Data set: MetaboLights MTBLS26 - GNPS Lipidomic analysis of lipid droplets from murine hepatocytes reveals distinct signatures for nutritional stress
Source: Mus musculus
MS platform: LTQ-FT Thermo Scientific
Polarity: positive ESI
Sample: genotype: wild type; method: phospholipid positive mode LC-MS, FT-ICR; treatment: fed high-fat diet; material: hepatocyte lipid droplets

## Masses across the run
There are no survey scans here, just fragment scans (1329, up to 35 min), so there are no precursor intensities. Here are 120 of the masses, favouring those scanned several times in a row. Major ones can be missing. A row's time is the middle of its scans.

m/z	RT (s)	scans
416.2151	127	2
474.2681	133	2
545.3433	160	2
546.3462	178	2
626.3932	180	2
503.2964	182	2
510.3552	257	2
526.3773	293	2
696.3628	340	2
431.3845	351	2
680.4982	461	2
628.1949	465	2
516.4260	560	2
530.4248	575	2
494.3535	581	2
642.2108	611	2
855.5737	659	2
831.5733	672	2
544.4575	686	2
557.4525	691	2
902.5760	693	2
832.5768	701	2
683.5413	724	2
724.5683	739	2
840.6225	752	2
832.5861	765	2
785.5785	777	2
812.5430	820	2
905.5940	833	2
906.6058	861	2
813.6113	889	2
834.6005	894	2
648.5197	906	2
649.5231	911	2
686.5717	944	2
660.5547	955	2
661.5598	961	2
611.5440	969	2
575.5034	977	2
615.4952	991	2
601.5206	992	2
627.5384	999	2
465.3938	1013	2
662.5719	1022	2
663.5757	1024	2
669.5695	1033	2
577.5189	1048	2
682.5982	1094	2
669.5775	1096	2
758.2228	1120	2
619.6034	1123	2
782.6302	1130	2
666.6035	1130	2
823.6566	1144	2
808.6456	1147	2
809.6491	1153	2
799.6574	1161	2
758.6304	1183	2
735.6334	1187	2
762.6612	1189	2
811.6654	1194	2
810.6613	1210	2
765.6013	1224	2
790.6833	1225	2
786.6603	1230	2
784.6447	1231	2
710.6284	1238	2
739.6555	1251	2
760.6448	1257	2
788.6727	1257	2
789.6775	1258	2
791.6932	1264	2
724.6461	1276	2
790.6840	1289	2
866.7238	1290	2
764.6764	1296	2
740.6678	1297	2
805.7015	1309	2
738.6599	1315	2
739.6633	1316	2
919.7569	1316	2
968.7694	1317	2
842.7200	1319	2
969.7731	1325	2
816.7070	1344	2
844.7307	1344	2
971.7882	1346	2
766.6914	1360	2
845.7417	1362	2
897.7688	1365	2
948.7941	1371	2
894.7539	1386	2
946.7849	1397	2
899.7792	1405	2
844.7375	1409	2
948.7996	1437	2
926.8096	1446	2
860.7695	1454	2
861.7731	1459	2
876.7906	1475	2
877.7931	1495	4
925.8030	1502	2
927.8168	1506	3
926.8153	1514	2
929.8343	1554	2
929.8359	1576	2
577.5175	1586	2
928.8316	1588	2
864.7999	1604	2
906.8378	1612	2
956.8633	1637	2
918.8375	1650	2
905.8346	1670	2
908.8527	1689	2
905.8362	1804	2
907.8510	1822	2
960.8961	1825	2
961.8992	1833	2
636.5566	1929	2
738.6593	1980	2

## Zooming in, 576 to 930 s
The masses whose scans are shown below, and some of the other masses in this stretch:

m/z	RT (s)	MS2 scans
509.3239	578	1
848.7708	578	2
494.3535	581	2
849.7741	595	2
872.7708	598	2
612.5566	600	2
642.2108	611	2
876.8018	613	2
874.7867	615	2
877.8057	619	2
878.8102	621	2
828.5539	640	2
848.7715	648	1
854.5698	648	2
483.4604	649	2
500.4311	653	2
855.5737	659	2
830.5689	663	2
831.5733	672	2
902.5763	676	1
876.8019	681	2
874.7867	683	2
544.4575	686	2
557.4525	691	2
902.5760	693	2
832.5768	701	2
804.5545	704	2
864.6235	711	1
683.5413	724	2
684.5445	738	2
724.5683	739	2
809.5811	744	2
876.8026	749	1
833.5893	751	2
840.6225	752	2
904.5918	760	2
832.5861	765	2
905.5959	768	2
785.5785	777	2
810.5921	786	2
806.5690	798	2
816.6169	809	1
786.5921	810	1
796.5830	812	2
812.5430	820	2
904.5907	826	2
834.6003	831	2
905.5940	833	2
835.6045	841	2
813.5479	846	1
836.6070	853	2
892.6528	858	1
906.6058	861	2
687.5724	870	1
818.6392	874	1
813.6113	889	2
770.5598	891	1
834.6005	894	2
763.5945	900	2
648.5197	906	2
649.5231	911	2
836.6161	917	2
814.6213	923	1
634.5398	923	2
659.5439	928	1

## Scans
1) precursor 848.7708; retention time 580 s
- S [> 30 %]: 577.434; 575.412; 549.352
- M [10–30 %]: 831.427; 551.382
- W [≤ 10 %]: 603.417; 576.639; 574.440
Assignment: Ion formula probably C53H102NO6+. This scan alone may not settle the call. Much of the strong signal is not assigned to this ion.

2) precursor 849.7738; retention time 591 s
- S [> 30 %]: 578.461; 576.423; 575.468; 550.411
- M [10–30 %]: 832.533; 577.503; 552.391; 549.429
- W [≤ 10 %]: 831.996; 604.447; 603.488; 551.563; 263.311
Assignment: Ion formula probably C53H102NO6+. What was isolated is the M+1 isotope of that ion.

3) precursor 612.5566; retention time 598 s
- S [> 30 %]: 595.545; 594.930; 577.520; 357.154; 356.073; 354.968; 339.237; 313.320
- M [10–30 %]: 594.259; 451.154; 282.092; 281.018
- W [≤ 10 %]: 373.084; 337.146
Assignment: Ion formula probably C37H74NO5+. Much of the strong signal is not assigned to this ion.

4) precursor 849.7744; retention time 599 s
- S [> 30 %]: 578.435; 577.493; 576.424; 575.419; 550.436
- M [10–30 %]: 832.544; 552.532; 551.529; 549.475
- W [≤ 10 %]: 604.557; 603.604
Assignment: Ion formula probably C53H102NO6+. What was isolated is the M+1 isotope of that ion.

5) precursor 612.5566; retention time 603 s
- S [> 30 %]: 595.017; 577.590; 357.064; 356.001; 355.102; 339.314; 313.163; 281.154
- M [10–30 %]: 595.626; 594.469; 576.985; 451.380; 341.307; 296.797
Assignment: Ion formula probably C37H74NO5+. Much of the strong signal is not assigned to this ion.

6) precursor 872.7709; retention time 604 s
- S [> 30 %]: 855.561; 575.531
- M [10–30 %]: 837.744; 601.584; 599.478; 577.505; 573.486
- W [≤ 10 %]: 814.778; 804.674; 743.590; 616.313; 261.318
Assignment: Ion formula probably C55H102NO6+. Much of the strong signal is not assigned to this ion.

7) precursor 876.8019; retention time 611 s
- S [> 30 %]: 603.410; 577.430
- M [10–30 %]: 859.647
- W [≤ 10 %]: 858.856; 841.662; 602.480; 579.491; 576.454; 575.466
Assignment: Ion formula probably C55H106NO6+. Much of the strong signal is not assigned to this ion.

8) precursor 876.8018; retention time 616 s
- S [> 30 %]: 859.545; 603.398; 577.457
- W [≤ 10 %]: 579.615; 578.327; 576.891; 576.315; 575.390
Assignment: Ion formula probably C55H106NO6+. This scan alone may not settle the call. Much of the strong signal is not assigned to this ion.

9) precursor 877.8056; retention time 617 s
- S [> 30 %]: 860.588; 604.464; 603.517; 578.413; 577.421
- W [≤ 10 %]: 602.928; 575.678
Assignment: Ion formula probably C55H106NO6+. What was isolated is the M+1 isotope of that ion.

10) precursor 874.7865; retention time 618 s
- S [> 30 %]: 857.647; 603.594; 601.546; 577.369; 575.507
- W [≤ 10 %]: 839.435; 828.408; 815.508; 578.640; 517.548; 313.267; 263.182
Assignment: Ion formula probably C55H104NO6+. (p = 0.82). Likely class: Glycerolipids.
Peak formulas, by exact mass:
- m/z 575.507 C37H67O4+
- m/z 601.546 C36H73O6+

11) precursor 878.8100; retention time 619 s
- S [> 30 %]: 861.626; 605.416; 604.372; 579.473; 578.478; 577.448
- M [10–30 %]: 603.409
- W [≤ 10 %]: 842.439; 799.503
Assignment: Ion formula probably C55H106NO6+. What was isolated is the M+2 isotope of that ion.

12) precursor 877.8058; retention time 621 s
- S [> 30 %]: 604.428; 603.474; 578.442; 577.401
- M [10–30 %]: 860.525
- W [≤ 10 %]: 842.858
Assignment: Ion formula probably C55H106NO6+. What was isolated is the M+1 isotope of that ion.

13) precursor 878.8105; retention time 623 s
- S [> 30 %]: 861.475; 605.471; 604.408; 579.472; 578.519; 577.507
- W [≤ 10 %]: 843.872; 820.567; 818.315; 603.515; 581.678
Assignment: Ion formula probably C55H106NO6+. What was isolated is the M+2 isotope of that ion.

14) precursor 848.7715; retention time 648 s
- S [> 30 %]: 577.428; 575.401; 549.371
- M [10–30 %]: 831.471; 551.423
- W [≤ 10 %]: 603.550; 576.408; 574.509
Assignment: Ion formula probably C53H102NO6+. This scan alone may not settle the call. Much of the strong signal is not assigned to this ion.

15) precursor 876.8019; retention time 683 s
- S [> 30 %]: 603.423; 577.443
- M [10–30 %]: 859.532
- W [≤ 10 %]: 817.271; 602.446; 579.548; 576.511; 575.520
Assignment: Ion formula probably C55H106NO6+. Much of the strong signal is not assigned to this ion.

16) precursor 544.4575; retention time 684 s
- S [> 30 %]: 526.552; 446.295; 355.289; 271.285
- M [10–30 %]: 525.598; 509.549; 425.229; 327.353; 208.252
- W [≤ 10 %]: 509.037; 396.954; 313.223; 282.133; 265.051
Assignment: Ion formula probably C31H62NO6+. Much of the strong signal is not assigned to this ion.

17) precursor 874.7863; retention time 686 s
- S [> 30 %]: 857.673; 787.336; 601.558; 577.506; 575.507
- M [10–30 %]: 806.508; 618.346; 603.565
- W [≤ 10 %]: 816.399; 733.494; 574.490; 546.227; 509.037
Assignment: Ion formula probably C55H104NO6+.

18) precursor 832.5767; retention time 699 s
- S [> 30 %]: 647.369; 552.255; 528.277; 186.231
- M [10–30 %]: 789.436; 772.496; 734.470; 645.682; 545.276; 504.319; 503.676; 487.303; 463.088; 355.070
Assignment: Ion formula probably C48H81NO8P+. What was isolated is the M+2 isotope of that ion.

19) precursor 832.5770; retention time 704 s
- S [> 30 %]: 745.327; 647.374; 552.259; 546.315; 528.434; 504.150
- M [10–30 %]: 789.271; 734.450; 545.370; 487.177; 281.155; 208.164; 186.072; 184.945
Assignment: Ion formula probably C48H81NO8P+. What was isolated is the M+2 isotope of that ion.

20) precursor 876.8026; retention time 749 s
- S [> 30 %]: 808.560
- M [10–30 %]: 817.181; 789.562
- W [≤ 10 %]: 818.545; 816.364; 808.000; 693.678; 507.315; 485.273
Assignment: Ion formula probably C55H106NO6+. Much of the strong signal is not assigned to this ion.

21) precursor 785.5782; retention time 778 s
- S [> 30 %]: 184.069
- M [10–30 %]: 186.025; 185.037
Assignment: Ion formula probably C43H82N2O8P+.

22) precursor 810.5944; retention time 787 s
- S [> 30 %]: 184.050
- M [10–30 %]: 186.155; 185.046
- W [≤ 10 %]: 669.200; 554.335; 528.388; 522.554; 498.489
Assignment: Tentatively the lipid PC 38:4 (C46H84NO8P, [M+H]+). This scan alone may not settle the call. (p = 0.54).
Peak formulas, by exact mass:
- m/z 185.046 C8H9O5+

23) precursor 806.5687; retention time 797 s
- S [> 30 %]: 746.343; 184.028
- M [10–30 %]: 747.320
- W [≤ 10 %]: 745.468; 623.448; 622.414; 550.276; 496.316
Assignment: Ion formula probably C46H81NO8P+. (p = 0.84) Likely class: Glycerophospholipids. This scan alone may not settle the call.

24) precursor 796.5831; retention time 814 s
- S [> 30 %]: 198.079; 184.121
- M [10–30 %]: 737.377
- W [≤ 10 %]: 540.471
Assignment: Ion formula probably C45H83NO8P+. This scan alone may not settle the call. (p = 0.70)

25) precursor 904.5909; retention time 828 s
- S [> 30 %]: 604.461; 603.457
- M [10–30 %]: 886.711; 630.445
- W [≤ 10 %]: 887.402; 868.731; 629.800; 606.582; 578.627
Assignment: Tentatively the lipid PI 38:4 (C47H83O13P, [M+NH4]+). (p = 0.58).
Peak formulas, by exact mass:
- m/z 578.627 C39H80NO+

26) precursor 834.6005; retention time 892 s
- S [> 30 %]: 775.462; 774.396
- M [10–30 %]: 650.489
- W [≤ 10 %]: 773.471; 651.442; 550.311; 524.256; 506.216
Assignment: Ion formula probably C46H86NNaO8P+. Another ion of the same compound would help confirm this. Much of the strong signal is not assigned to this ion.

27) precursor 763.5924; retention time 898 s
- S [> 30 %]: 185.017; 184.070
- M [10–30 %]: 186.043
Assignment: Ion formula probably C41H84N2O8P+.

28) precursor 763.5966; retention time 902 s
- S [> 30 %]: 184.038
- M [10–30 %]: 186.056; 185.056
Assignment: Likely the lipid PC 33:1 (C41H80NO8P, [M+NH4]+). (p = 0.72).
Peak formulas, by exact mass:
- m/z 186.056 C11H8NO2+

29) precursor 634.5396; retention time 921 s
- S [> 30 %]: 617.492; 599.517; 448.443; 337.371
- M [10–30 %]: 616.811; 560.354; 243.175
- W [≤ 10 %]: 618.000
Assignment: Ion formula probably C39H72NO5+. Much of the strong signal is not assigned to this ion.

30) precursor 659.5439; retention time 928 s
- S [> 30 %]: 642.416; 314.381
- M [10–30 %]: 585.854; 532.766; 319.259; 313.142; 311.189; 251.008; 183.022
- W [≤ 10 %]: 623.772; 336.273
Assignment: Ion formula probably C41H72NO5+. What was isolated is the M+1 isotope of that ion.

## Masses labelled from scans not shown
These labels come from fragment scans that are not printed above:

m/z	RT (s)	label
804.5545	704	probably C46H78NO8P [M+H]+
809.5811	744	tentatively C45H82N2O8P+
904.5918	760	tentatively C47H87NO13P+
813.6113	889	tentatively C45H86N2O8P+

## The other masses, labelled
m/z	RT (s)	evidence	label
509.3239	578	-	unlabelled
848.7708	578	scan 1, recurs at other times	tentatively C53H102NO6+ (the spectrum may be mixed) (perhaps background, or a peak's tail)
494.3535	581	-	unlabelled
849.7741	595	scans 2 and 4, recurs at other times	perhaps an isotope peak of C53H102NO6+ (perhaps background, or a peak's tail)
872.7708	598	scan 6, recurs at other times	tentatively C55H102NO6+ (the spectrum may be mixed) (perhaps background, or a peak's tail)
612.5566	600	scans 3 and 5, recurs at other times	tentatively C37H74NO5+ (the spectrum may be mixed) (perhaps background, or a peak's tail)
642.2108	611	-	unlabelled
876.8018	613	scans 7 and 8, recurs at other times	tentatively C55H106NO6+ (the spectrum may be mixed) (perhaps background, or a peak's tail)
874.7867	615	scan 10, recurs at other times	tentatively C55H104NO6+ (perhaps background, or a peak's tail)
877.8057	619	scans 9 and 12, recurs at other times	perhaps an isotope peak of C55H106NO6+ (perhaps background, or a peak's tail)
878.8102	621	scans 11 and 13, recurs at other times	perhaps an isotope peak of C55H106NO6+ (perhaps background, or a peak's tail)
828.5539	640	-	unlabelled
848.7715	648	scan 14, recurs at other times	tentatively C53H102NO6+ (the spectrum may be mixed) (perhaps background, or a peak's tail)
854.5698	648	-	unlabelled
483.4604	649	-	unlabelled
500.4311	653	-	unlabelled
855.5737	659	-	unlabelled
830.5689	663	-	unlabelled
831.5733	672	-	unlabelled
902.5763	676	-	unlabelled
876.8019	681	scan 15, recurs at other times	tentatively C55H106NO6+ (the spectrum may be mixed) (perhaps background, or a peak's tail)
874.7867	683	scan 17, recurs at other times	tentatively C55H104NO6+ (perhaps background, or a peak's tail)
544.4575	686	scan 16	tentatively C31H62NO6+ (the spectrum may be mixed)
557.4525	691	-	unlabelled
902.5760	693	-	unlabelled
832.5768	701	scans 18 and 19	perhaps an isotope peak of C48H81NO8P+
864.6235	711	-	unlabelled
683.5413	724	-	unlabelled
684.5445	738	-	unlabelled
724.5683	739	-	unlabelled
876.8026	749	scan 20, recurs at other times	tentatively C55H106NO6+ (the spectrum may be mixed) (perhaps background, or a peak's tail)
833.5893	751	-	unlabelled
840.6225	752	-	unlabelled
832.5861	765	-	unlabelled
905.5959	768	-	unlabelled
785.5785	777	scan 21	tentatively C43H82N2O8P+
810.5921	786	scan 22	tentatively PC 38:4, C46H84NO8P [M+H]+
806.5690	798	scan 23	tentatively C46H81NO8P+
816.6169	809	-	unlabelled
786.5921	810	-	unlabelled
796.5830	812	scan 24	tentatively C45H83NO8P+
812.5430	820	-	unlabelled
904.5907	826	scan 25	tentatively PI 38:4, C47H83O13P [M+NH4]+
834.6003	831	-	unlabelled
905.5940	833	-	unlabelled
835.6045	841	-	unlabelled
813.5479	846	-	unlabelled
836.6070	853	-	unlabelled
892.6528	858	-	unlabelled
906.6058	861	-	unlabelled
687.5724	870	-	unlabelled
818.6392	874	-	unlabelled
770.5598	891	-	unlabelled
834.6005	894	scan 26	tentatively C46H86NNaO8P+ (the spectrum may be mixed)
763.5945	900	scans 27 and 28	likely PC 33:1, C41H80NO8P [M+NH4]+
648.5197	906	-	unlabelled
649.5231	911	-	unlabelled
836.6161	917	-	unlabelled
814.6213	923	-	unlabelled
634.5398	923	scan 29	tentatively C39H72NO5+ (the spectrum may be mixed)
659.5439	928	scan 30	perhaps an isotope peak of C41H72NO5+